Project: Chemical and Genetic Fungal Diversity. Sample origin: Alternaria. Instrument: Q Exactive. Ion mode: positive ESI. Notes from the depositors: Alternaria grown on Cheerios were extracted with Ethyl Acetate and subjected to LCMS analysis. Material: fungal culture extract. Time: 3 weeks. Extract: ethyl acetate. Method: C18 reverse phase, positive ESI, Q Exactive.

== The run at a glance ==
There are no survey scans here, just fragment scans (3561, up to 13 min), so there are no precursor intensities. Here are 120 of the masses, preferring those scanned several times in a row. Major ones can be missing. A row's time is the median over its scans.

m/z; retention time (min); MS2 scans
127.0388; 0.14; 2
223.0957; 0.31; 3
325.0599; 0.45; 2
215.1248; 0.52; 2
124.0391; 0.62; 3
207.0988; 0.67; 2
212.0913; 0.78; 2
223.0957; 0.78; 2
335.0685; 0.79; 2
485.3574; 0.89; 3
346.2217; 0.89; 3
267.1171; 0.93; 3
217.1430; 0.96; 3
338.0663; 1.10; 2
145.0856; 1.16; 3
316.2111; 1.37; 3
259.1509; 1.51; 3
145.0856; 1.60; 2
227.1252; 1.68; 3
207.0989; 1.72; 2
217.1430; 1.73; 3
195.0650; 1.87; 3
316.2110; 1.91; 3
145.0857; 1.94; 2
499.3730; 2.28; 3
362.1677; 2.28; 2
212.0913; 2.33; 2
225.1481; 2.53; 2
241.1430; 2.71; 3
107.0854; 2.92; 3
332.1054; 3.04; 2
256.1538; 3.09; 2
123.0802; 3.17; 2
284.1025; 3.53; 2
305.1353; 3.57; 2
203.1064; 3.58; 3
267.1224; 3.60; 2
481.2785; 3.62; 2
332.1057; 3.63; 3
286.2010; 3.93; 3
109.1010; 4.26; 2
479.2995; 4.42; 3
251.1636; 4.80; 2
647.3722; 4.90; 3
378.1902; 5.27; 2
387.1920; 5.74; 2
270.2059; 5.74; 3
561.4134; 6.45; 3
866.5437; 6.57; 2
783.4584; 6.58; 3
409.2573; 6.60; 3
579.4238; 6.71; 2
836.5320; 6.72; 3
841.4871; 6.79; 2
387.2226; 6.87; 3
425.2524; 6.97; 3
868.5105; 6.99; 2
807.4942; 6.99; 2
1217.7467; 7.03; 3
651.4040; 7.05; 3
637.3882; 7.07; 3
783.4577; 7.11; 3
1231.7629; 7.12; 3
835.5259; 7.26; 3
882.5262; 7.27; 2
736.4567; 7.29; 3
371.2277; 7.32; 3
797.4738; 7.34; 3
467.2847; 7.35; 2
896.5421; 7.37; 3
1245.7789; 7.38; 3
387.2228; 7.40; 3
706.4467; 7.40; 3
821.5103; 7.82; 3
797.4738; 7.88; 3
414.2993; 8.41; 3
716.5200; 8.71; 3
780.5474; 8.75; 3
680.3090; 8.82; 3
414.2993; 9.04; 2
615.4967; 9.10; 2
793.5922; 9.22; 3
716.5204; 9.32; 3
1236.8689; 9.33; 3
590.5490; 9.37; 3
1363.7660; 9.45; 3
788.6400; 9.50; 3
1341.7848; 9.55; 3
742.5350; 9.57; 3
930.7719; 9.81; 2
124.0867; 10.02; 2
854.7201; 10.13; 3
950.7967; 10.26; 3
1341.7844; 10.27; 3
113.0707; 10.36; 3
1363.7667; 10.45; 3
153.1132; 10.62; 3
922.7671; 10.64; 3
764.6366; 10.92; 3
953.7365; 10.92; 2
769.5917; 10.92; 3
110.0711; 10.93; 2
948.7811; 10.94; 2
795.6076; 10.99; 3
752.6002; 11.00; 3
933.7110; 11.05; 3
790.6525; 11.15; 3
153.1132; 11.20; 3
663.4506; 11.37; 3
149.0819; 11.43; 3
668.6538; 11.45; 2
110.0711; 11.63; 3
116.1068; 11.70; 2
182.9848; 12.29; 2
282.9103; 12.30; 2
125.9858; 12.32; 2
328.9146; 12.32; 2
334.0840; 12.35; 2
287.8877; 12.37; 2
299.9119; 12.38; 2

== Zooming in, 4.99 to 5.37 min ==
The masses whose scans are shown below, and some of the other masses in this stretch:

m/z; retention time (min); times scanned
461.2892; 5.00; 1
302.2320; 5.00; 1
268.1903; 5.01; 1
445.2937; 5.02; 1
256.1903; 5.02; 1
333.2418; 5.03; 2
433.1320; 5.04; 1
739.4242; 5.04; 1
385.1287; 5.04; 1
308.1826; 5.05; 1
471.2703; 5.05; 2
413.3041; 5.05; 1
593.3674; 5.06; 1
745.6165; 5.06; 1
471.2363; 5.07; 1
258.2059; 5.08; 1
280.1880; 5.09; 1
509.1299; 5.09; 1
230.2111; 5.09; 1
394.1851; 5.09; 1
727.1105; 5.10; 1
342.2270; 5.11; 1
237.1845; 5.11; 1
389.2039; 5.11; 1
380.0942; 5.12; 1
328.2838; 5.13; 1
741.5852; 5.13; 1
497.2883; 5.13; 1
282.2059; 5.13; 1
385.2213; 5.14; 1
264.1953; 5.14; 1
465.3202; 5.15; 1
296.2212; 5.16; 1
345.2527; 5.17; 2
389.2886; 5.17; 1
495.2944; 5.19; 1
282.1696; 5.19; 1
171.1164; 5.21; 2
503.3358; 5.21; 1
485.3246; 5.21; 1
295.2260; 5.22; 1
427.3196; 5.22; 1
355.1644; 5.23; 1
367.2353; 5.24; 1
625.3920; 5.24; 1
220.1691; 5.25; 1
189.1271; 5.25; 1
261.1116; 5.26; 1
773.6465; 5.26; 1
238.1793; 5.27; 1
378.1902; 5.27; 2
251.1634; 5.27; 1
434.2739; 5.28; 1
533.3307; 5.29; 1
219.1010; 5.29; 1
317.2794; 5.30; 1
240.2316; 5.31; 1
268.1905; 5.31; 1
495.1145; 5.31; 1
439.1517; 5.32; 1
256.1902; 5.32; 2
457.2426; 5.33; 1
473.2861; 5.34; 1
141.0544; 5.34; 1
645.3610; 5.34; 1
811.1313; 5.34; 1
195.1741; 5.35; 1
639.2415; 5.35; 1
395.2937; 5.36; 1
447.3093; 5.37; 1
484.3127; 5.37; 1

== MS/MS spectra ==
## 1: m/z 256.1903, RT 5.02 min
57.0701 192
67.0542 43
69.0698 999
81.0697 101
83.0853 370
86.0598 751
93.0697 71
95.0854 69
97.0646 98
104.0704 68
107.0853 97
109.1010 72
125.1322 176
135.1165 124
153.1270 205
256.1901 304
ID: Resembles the [M+H]+ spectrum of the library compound (CC(C)(N)COC(=O)CCCCCCCCCO, m/z 260.2220); the precursor differs by -H4. That gives C14H25NO3 ([M+H]+). Most simply four fewer hydrogens (two more double bonds or rings), position undetermined. The scaffold is a hypothesis.
Fragment ions:
  57.0701 = C4H9+
  67.0542 = C5H7+
  69.0698 = C5H9+
  81.0697 = C6H9+
  83.0853 = C6H11+
  86.0598 = C4H8NO+
  93.0697 = C7H9+
  95.0854 = C7H11+
  97.0646 = C6H9O+
  107.0853 = C8H11+
  109.1010 = C8H13+
  125.1322 = C9H17+
  135.1165 = C10H15+
  153.1270 = C10H17O+
  256.1901 = C14H26NO3+ precursor

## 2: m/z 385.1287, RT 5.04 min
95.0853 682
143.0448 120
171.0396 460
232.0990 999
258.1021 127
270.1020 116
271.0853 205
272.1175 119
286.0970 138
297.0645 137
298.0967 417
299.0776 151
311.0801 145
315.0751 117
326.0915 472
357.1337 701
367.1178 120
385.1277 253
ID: Likely formula C22H16N4O3 ([M+H]+, ion C22H17N4O3+).
Fragment ions:
  143.0448 = C5H7N2O3+
  232.0990 = C16H12N2+•
  258.1021 = C17H12N3+
  270.1020 = C18H12N3+
  271.0853 = C18H11N2O+
  272.1175 = C18H14N3+
  286.0970 = C18H12N3O+ (loss of C4H5NO2)
  298.0967 = C19H12N3O+ (loss of C3H5NO2)
  311.0801 = C20H11N2O2+ (loss of C2H6N2O)
  315.0751 = C19H11N2O3+ (loss of C3H6N2)
  326.0915 = C20H12N3O2+ (loss of C2H5NO)
  357.1337 = C21H17N4O2+ (loss of CO)
  367.1178 = C22H15N4O2+ (loss of H2O)
  385.1277 = C22H17N4O3+ precursor
Structure candidates for C22H16N4O3 [M+H]+, most likely first:
  Gliocladin C, CN1C(=O)C(=O)N2C(=CC3(c4c[nH]c5ccccc45)c4ccccc4NC23)C1=O (0.15)
  other (0.85)

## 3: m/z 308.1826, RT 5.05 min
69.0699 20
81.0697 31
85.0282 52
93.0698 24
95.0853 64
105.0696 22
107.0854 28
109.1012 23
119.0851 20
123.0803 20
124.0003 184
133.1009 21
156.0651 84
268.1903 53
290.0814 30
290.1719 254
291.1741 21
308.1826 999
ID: Likely formula C15H27NO4 ([M+Na]+, ion C15H27NNaO4+).
Fragment ions:
  69.0699 = C5H9+
  81.0697 = C6H9+
  85.0282 = C4H5O2+
  93.0698 = C7H9+
  95.0853 = C7H11+
  105.0696 = C8H9+
  107.0854 = C8H11+
  109.1012 = C8H13+
  119.0851 = C9H11+
  123.0803 = C8H11O+
  124.0003 = C3H3NNaO3+
  133.1009 = C10H13+
  156.0651 = C7H10NO3+
  268.1903 = C15H26NO3+ (loss of HNaO)
  290.1719 = C15H25NNaO3+ (loss of H2O)
  308.1826 = C15H27NNaO4+ precursor

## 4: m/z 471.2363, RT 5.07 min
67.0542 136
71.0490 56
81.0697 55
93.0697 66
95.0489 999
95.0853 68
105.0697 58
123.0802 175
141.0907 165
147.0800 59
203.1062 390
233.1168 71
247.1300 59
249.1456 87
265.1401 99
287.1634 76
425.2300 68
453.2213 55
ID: Ion formula C27H35O7+; adduct and structure open.
Fragment ions:
  67.0542 = C5H7+
  71.0490 = C4H7O+
  81.0697 = C6H9+
  93.0697 = C7H9+
  95.0489 = C6H7O+
  95.0853 = C7H11+
  105.0697 = C8H9+
  123.0802 = C8H11O+
  141.0907 = C8H13O2+
  147.0800 = C10H11O+
  203.1062 = C13H15O2+
  233.1168 = C14H17O3+
  287.1634 = C18H23O3+
  425.2300 = C26H33O5+ (loss of CH2O2)

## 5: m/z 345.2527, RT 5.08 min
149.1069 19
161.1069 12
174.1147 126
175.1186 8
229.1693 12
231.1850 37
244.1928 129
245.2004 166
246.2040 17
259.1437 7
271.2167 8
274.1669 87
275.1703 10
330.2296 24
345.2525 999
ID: Likely formula C21H32N2O2 ([M+H]+, ion C21H33N2O2+).
Fragment ions:
  149.1069 = C9H13N2+
  161.1069 = C10H13N2+
  174.1147 = C11H14N2+•
  229.1693 = C15H21N2+
  231.1850 = C15H23N2+
  244.1928 = C16H24N2+•
  245.2004 = C16H25N2+
  259.1437 = C15H19N2O2+ (loss of C6H14)
  271.2167 = C18H27N2+ (loss of C3H6O2)
  274.1669 = C16H22N2O2+•
  330.2296 = C20H30N2O2+•
  345.2525 = C21H33N2O2+ precursor

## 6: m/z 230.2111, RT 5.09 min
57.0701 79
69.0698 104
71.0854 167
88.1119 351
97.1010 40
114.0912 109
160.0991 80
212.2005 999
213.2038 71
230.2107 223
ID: Level 3: related to the [M+H]+ ion of 3-hydroxynonanoyl amylamine, CCCCCCC(O)CC(=O)NCCCCC, with -CH2 (-14.0157 Da). Likely C13H27NO2, observed as [M+H]+. Suggests one CH2 fewer (demethylated form or lower homolog). The link is tentative.
Fragment ions:
  57.0701 = C4H9+
  69.0698 = C5H9+
  71.0854 = C5H11+
  88.1119 = C5H14N+
  97.1010 = C7H13+
  114.0912 = C6H12NO+
  212.2005 = C13H26NO+ (loss of H2O)
  230.2107 = C13H28NO2+ precursor

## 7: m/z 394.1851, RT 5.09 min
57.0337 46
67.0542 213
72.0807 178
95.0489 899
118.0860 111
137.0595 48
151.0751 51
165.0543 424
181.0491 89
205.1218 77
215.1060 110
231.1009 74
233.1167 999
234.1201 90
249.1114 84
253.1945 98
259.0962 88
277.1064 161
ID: Ion formula C20H28NO7+; adduct and structure open. Class: Carboxylic acids and derivatives.
Fragment ions:
  57.0337 = C3H5O+
  67.0542 = C5H7+
  72.0807 = C4H10N+
  95.0489 = C6H7O+
  118.0860 = C5H12NO2+
  137.0595 = C8H9O2+
  151.0751 = C9H11O2+
  165.0543 = C9H9O3+
  181.0491 = C9H9O4+
  205.1218 = C13H17O2+
  215.1060 = C14H15O2+
  231.1009 = C14H15O3+
  233.1167 = C14H17O3+
  249.1114 = C14H17O4+
  253.1945 = C19H25+
  259.0962 = C15H15O4+
  277.1064 = C15H17O5+

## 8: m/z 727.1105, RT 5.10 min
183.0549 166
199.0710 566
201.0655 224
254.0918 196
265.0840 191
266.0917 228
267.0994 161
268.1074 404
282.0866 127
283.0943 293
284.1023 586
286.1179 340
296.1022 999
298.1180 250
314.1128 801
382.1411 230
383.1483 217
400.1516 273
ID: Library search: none. No formula scored well.

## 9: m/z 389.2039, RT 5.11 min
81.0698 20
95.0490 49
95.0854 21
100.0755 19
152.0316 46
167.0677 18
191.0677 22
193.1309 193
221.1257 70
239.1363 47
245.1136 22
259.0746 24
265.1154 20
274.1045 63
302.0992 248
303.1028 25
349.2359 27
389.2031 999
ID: Likely formula C19H30N2O5 ([M+Na]+, ion C19H30N2NaO5+).
Fragment ions:
  81.0698 = C6H9+
  95.0490 = C6H7O+
  95.0854 = C7H11+
  100.0755 = C5H10NO+
  152.0316 = C5H7NNaO3+
  167.0677 = C7H12NaO3+
  191.0677 = C9H12NaO3+
  193.1309 = C9H18N2NaO+
  221.1257 = C10H18N2NaO2+
  239.1363 = C10H20N2NaO3+
  265.1154 = C11H18N2NaO4+
  274.1045 = C13H17NNaO4+
  302.0992 = C14H17NNaO5+ (loss of C5H13N)
  389.2031 = C19H30N2NaO5+ precursor

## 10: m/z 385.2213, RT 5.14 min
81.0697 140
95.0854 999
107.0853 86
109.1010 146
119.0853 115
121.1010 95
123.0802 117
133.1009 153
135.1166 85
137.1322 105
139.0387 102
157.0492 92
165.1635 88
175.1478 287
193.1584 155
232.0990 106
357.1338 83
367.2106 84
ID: Ion formula C20H33O7+; adduct and structure open.
Fragment ions:
  81.0697 = C6H9+
  95.0854 = C7H11+
  107.0853 = C8H11+
  109.1010 = C8H13+
  119.0853 = C9H11+
  123.0802 = C8H11O+
  133.1009 = C10H13+
  135.1166 = C10H15+
  137.1322 = C10H17+
  139.0387 = C7H7O3+
  157.0492 = C7H9O4+
  165.1635 = C12H21+
  175.1478 = C13H19+
  193.1584 = C13H21O+
  367.2106 = C20H31O6+ (loss of H2O)

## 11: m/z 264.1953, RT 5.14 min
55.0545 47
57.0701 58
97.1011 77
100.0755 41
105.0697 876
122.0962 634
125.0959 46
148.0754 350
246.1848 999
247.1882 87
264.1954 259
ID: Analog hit: 3-hydroxynonanoyl phenethylamine | CCCCCCC(O)CC(=O)NCCc1ccccc1 | [M+H]+ | delta -14.0157 | -CH2. That gives C16H25NO2 ([M+H]+). Likely change: one CH2 fewer (demethylated form or lower homolog). The link is tentative.
Fragment ions:
  55.0545 = C4H7+
  57.0701 = C4H9+
  97.1011 = C7H13+
  105.0697 = C8H9+
  122.0962 = C8H12N+
  125.0959 = C8H13O+
  148.0754 = C9H10NO+
  246.1848 = C16H24NO+ (loss of H2O)
  264.1954 = C16H26NO2+ precursor

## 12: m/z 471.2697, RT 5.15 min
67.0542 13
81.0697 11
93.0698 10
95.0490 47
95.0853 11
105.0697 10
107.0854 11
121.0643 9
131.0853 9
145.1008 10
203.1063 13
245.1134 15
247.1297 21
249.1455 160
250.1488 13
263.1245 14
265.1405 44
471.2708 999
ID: Likely formula C26H40O6 ([M+Na]+, ion C26H40NaO6+).
Fragment ions:
  67.0542 = C5H7+
  81.0697 = C6H9+
  93.0698 = C7H9+
  95.0490 = C6H7O+
  95.0853 = C7H11+
  105.0697 = C8H9+
  107.0854 = C8H11+
  121.0643 = C8H9O+
  131.0853 = C10H11+
  145.1008 = C11H13+
  203.1063 = C13H15O2+
  245.1134 = C13H18NaO3+
  247.1297 = C13H20NaO3+
  249.1455 = C13H22NaO3+
  263.1245 = C13H20NaO4+
  265.1405 = C13H22NaO4+
  471.2708 = C26H40NaO6+ precursor

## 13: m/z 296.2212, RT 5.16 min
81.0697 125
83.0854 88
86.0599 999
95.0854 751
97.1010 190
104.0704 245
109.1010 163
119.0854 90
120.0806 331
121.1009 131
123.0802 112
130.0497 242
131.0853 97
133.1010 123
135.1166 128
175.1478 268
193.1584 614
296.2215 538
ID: Ion formula C17H30NO3+; adduct and structure open.
Fragment ions:
  81.0697 = C6H9+
  83.0854 = C6H11+
  86.0599 = C4H8NO+
  95.0854 = C7H11+
  97.1010 = C7H13+
  104.0704 = C4H10NO2+
  109.1010 = C8H13+
  119.0854 = C9H11+
  120.0806 = C8H10N+
  123.0802 = C8H11O+
  130.0497 = C5H8NO3+
  131.0853 = C10H11+
  133.1010 = C10H13+
  135.1166 = C10H15+
  175.1478 = C13H19+
  193.1584 = C13H21O+
  296.2215 = C17H30NO3+ precursor

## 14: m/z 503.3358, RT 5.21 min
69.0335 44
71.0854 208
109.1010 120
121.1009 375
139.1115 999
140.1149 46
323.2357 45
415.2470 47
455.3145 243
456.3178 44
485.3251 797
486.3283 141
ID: Ion formula C30H47O6+; adduct and structure open.
Fragment ions:
  69.0335 = C4H5O+
  71.0854 = C5H11+
  109.1010 = C8H13+
  139.1115 = C9H15O+
  323.2357 = C23H31O+
  415.2470 = C25H35O5+ (loss of C5H12O)
  455.3145 = C29H43O4+ (loss of CH4O2)
  485.3251 = C30H45O5+ (loss of H2O)

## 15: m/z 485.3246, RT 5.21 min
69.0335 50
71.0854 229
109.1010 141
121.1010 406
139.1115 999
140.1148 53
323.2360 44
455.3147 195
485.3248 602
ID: Ion formula C30H45O5+; adduct and structure open.
Fragment ions:
  69.0335 = C4H5O+
  71.0854 = C5H11+
  109.1010 = C8H13+
  139.1115 = C9H15O+
  323.2360 = C23H31O+
  455.3147 = C29H43O4+ (loss of CH2O)
  485.3248 = C30H45O5+ precursor

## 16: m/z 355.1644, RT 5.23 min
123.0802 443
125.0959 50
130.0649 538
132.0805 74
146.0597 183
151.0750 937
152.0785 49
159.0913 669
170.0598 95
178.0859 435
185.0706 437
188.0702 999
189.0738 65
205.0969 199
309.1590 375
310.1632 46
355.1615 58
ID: Ion formula C20H23N2O4+; adduct and structure open.
Fragment ions:
  123.0802 = C8H11O+
  125.0959 = C8H13O+
  130.0649 = C9H8N+
  132.0805 = C9H10N+
  146.0597 = C9H8NO+
  151.0750 = C9H11O2+
  159.0913 = C10H11N2+
  170.0598 = C11H8NO+
  178.0859 = C10H12NO2+
  185.0706 = C11H9N2O+
  188.0702 = C11H10NO2+
  205.0969 = C11H13N2O2+
  309.1590 = C19H21N2O2+ (loss of CH2O2)
  355.1615 = C20H23N2O4+ precursor

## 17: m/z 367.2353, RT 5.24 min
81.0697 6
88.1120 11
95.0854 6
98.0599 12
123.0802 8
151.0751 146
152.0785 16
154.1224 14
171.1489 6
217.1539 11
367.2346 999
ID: Appears at about the same time as scan 5, and the two masses fit one molecule, C21H32N2O2, as [M+H]+ there and [M+Na]+ here. The ion is then C21H32N2NaO2+.
Fragment ions:
  81.0697 = C6H9+
  88.1120 = C5H14N+
  95.0854 = C7H11+
  98.0599 = C5H8NO+
  123.0802 = C8H11O+
  151.0751 = C9H11O2+
  154.1224 = C9H16NO+
  171.1489 = C9H19N2O+
  367.2346 = C21H32N2NaO2+ precursor

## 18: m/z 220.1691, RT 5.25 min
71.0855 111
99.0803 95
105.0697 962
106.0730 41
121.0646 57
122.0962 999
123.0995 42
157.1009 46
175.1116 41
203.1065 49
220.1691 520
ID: Likely formula C14H21NO ([M+H]+, ion C14H22NO+). Class: Fatty Acyls.
Fragment ions:
  71.0855 = C5H11+
  99.0803 = C6H11O+
  105.0697 = C8H9+
  121.0646 = C8H9O+ (loss of C6H13N)
  122.0962 = C8H12N+ (loss of C6H10O)
  157.1009 = C12H13+
  175.1116 = C12H15O+ (loss of C2H7N)
  220.1691 = C14H22NO+ precursor
Structure candidates for C14H21NO [M+H]+, most likely first:
  Phenylethylamide 219.2, CCCCCC(=O)NCCc1ccccc1 (0.13)
  other (0.87)

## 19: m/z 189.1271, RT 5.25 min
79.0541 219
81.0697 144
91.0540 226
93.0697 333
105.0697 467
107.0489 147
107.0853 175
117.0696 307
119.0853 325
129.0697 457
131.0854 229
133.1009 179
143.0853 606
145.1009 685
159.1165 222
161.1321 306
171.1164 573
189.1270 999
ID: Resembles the [M+H-2H2O]+ spectrum of Dihydrojasmonic Acid (CCCCCC1C(=O)CCC1CC(=O)O, m/z 177.1274); the precursor differs by +C. That gives C13H17O+. The link is tentative.
Fragment ions:
  79.0541 = C6H7+
  81.0697 = C6H9+
  91.0540 = C7H7+ (loss of C6H10O)
  93.0697 = C7H9+ (loss of C6H8O)
  105.0697 = C8H9+ (loss of C5H8O)
  107.0489 = C7H7O+ (loss of C6H10)
  107.0853 = C8H11+ (loss of C5H6O)
  117.0696 = C9H9+ (loss of C4H8O)
  119.0853 = C9H11+ (loss of C4H6O)
  129.0697 = C10H9+ (loss of C3H8O)
  131.0854 = C10H11+ (loss of C3H6O)
  133.1009 = C10H13+ (loss of C3H4O)
  143.0853 = C11H11+ (loss of C2H6O)
  145.1009 = C11H13+ (loss of C2H4O)
  159.1165 = C12H15+ (loss of CH2O)
  161.1321 = C12H17+ (loss of CO)
  171.1164 = C13H15+ (loss of H2O)
  189.1270 = C13H17O+ precursor

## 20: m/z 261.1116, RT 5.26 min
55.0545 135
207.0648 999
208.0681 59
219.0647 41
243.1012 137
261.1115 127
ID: Ion formula C15H17O4+; adduct and structure open.
Fragment ions:
  55.0545 = C4H7+
  207.0648 = C11H11O4+ (loss of C4H6)
  219.0647 = C12H11O4+ (loss of C3H6)
  243.1012 = C15H15O3+ (loss of H2O)
  261.1115 = C15H17O4+ precursor

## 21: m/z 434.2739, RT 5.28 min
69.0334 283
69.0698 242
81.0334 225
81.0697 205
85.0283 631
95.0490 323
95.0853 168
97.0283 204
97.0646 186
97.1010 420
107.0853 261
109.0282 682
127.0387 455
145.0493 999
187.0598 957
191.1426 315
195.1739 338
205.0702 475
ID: Likely formula C21H36O8 ([M+NH4]+, ion C21H40NO8+).
Fragment ions:
  69.0334 = C4H5O+
  69.0698 = C5H9+
  81.0334 = C5H5O+
  81.0697 = C6H9+
  85.0283 = C4H5O2+
  95.0490 = C6H7O+
  95.0853 = C7H11+
  97.0283 = C5H5O2+
  97.0646 = C6H9O+
  97.1010 = C7H13+
  107.0853 = C8H11+
  109.0282 = C6H5O2+
  127.0387 = C6H7O3+
  145.0493 = C6H9O4+
  187.0598 = C8H11O5+
  191.1426 = C13H19O+
  195.1739 = C13H23O+
  205.0702 = C8H13O6+

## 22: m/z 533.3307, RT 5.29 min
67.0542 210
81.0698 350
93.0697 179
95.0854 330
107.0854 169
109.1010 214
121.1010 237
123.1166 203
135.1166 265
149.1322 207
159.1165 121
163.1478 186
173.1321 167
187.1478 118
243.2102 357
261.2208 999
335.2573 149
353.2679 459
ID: Likely formula C27H48O10 ([M+H]+, ion C27H49O10+). Class: Fatty Acyls.
Fragment ions:
  67.0542 = C5H7+
  81.0698 = C6H9+
  93.0697 = C7H9+
  95.0854 = C7H11+
  107.0854 = C8H11+
  109.1010 = C8H13+
  123.1166 = C9H15+
  135.1166 = C10H15+
  149.1322 = C11H17+
  159.1165 = C12H15+
  163.1478 = C12H19+
  173.1321 = C13H17+
  187.1478 = C14H19+
  243.2102 = C18H27+
  261.2208 = C18H29O+
  335.2573 = C21H35O3+
  353.2679 = C21H37O4+

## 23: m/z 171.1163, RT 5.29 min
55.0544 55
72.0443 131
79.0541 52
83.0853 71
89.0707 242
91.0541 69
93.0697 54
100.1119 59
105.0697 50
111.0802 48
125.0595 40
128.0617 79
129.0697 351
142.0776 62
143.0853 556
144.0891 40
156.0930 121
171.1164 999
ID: Best ion formula, uncertain: C13H15+.
Fragment ions:
  55.0544 = C4H7+
  79.0541 = C6H7+ (loss of C7H8)
  83.0853 = C6H11+ (loss of C7H4)
  91.0541 = C7H7+ (loss of C6H8)
  93.0697 = C7H9+ (loss of C6H6)
  105.0697 = C8H9+ (loss of C5H6)
  128.0617 = C10H8+•
  129.0697 = C10H9+ (loss of C3H6)
  142.0776 = C11H10+•
  143.0853 = C11H11+ (loss of C2H4)
  156.0930 = C12H12+•
  171.1164 = C13H15+ precursor

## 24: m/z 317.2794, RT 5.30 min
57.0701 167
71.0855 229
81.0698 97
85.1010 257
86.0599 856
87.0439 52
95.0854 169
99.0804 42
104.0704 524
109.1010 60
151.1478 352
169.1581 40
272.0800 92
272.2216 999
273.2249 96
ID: Ion formula C17H37N2O3+; adduct and structure open. Class: Carboxylic acids and derivatives.
Fragment ions:
  57.0701 = C4H9+
  71.0855 = C5H11+
  81.0698 = C6H9+
  85.1010 = C6H13+
  86.0599 = C4H8NO+
  87.0439 = C4H7O2+
  95.0854 = C7H11+
  99.0804 = C6H11O+
  104.0704 = C4H10NO2+
  109.1010 = C8H13+
  151.1478 = C11H19+
  169.1581 = C11H21O+
  272.2216 = C15H30NO3+ (loss of C2H7N)

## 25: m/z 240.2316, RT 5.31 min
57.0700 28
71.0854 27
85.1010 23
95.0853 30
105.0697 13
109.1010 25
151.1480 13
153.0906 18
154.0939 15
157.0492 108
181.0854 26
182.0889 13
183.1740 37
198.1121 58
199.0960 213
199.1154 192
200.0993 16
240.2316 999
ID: Best ion formula, uncertain: C15H30NO+. The call may need more than this one scan.

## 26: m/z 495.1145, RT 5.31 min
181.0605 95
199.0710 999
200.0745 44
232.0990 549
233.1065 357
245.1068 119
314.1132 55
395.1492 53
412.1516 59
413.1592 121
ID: Likely formula C24H22N4O4S2 ([M+H]+, ion C24H23N4O4S2+). Class: Indoles and derivatives.
Fragment ions:
  181.0605 = C8H9N2O3+
  199.0710 = C8H11N2O4+
  314.1132 = C16H16N3O4+
  395.1492 = C24H19N4O2+
  413.1592 = C24H21N4O3+ (loss of H2OS2)
Structure candidates for C24H22N4O4S2 [M+H]+, most likely first:
  bionectin B, CC(O)C12SSC3(C(=O)N1C)C(O)C1(c4c[nH]c5ccccc45)c4ccccc4NC1N3C2=O (0.43)
  other (0.57)

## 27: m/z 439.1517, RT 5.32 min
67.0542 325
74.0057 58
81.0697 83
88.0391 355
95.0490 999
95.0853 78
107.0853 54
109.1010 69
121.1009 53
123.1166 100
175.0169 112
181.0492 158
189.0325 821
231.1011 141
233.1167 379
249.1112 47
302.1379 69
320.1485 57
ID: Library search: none. Ranked ion formulas (unconfirmed): C20H27N2O7S+, score 0.25. Fragments with one fitting formula: 123.1166 C9H15+, 109.1010 C8H13+, 107.0853 C8H11+, 95.0853 C7H11+, 95.0490 C6H7O+, 88.0391 C3H6NO2+, 81.0697 C6H9+, 67.0542 C5H7+.

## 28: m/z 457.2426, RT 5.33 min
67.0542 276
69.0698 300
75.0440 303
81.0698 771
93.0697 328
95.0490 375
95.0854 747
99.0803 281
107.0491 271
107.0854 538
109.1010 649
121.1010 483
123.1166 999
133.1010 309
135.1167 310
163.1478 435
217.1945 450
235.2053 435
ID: Best ion formula, uncertain: C23H37O9+.
Fragment ions:
  67.0542 = C5H7+
  69.0698 = C5H9+
  75.0440 = C3H7O2+
  81.0698 = C6H9+
  93.0697 = C7H9+
  95.0490 = C6H7O+
  95.0854 = C7H11+
  99.0803 = C6H11O+
  107.0491 = C7H7O+
  107.0854 = C8H11+
  109.1010 = C8H13+
  123.1166 = C9H15+
  133.1010 = C10H13+
  135.1167 = C10H15+
  163.1478 = C12H19+
  217.1945 = C16H25+
  235.2053 = C16H27O+

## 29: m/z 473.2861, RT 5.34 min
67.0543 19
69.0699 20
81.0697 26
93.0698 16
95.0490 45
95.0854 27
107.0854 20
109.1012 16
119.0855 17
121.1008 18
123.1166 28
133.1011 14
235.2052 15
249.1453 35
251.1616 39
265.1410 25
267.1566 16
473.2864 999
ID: Likely formula C26H42O6 ([M+Na]+, ion C26H42NaO6+).
Fragment ions:
  67.0543 = C5H7+
  69.0699 = C5H9+
  81.0697 = C6H9+
  93.0698 = C7H9+
  95.0490 = C6H7O+
  95.0854 = C7H11+
  107.0854 = C8H11+
  109.1012 = C8H13+
  119.0855 = C9H11+
  123.1166 = C9H15+
  133.1011 = C10H13+
  235.2052 = C16H27O+
  249.1453 = C13H22NaO3+
  251.1616 = C13H24NaO3+
  265.1410 = C13H22NaO4+
  267.1566 = C13H24NaO4+
  473.2864 = C26H42NaO6+ precursor

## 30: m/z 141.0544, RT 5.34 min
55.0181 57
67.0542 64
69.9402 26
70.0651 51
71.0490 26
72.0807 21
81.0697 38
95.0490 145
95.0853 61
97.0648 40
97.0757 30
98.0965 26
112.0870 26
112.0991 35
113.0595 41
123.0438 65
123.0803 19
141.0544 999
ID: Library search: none. No formula scored well. Precursor loses H2O to 123.0438, CO to 113.0595, CH2O2 to 95.0490, C2H2O3 to 67.0542. Fragments with one fitting formula: 123.0438 C7H7O2+, 113.0595 C6H9O2+, 97.0648 C6H9O+, 95.0490 C6H7O+, 81.0697 C6H9+, 71.0490 C4H7O+, 67.0542 C5H7+, 55.0181 C3H3O+.

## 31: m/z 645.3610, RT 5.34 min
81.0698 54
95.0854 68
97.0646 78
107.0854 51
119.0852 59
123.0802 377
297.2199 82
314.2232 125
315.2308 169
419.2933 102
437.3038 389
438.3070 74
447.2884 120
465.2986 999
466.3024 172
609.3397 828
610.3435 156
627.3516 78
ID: Ion formula C36H53O10+; adduct and structure open.
Fragment ions:
  81.0698 = C6H9+
  95.0854 = C7H11+
  97.0646 = C6H9O+
  107.0854 = C8H11+
  119.0852 = C9H11+
  123.0802 = C8H11O+
  297.2199 = C21H29O+
  314.2232 = C21H30O2+•
  315.2308 = C21H31O2+
  419.2933 = C29H39O2+
  437.3038 = C29H41O3+
  447.2884 = C30H39O3+
  465.2986 = C30H41O4+
  609.3397 = C36H49O8+ (loss of 2 H2O)
  627.3516 = C36H51O9+ (loss of H2O)

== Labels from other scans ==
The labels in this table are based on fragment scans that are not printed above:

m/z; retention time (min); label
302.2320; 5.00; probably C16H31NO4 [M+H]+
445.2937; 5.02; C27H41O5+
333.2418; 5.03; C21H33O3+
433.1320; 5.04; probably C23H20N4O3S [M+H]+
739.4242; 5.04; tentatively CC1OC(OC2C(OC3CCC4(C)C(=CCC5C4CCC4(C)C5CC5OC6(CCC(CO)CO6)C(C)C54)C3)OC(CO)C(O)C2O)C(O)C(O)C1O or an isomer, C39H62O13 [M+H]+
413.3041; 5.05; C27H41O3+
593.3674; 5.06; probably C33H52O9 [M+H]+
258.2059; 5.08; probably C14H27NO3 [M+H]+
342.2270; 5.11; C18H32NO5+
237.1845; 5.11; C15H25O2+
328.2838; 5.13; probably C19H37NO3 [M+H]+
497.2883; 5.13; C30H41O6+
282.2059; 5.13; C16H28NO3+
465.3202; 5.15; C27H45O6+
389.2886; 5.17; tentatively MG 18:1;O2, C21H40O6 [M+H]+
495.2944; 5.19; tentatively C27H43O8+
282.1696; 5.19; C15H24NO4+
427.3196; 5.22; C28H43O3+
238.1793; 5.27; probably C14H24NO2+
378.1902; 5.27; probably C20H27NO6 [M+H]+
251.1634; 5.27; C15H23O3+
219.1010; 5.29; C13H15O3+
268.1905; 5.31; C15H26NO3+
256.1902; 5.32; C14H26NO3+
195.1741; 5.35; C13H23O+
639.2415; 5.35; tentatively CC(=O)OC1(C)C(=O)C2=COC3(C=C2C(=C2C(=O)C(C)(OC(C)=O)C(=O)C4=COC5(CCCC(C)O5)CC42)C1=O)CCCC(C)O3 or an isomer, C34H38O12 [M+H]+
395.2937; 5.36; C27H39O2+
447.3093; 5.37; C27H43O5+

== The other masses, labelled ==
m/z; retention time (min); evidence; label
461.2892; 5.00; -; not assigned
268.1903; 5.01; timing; probably [M+H-H2O]+ of the molecule that gives 308.1826 (C15H27NO4)
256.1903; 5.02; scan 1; probably C14H25NO3 [M+H]+
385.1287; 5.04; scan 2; probably C22H16N4O3 [M+H]+
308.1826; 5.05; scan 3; probably C15H27NO4 [M+Na]+
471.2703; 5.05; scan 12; probably C26H40O6 [M+Na]+
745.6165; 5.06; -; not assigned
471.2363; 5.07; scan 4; C27H35O7+
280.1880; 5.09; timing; probably [M+Na]+ of the molecule that gives 258.2059 (C14H27NO3)
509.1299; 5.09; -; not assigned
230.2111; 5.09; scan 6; probably C13H27NO2 [M+H]+
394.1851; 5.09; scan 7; C20H28NO7+
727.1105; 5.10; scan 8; not assigned
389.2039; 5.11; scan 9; probably C19H30N2O5 [M+Na]+
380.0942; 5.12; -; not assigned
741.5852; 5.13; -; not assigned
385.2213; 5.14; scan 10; C20H33O7+
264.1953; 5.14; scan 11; probably C16H25NO2 [M+H]+
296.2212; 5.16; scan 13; C17H30NO3+
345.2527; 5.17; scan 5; probably C21H32N2O2 [M+H]+
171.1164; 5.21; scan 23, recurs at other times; tentatively C13H15+ (perhaps background, or a peak's tail)
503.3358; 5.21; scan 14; C30H47O6+
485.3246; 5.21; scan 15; C30H45O5+
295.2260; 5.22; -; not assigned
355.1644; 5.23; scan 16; C20H23N2O4+
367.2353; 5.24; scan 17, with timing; probably [M+Na]+ of the molecule that gives 345.2527 (C21H32N2O2)
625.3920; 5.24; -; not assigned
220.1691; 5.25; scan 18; probably C14H21NO [M+H]+
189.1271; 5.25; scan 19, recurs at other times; C13H17O+ (perhaps background, or a peak's tail)
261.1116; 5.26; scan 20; C15H17O4+
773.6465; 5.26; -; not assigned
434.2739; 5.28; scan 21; probably C21H36O8 [M+NH4]+
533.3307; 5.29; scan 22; probably C27H48O10 [M+H]+
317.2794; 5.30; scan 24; C17H37N2O3+
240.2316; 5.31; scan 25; tentatively C15H30NO+
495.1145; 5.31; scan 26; probably C24H22N4O4S2 [M+H]+
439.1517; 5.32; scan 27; not assigned
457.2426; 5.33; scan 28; tentatively C23H37O9+
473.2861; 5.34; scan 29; probably C26H42O6 [M+Na]+
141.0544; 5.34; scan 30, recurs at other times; not assigned (perhaps background, or a peak's tail)
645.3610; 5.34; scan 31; C36H53O10+
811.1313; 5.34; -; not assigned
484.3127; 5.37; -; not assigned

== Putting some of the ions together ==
- At 5.05 min, 2 masses probably come from one molecule, C15H27NO4: 308.1826 [M+Na]+ and 268.1903 [M+H-H2O]+.
- At 5.08 min, 2 masses probably come from one molecule, C14H27NO3: 258.2059 [M+H]+ and 280.1880 [M+Na]+.
- At 5.17 min, 2 masses probably come from one molecule, C21H32N2O2: 345.2527 [M+H]+ and 367.2353 [M+Na]+.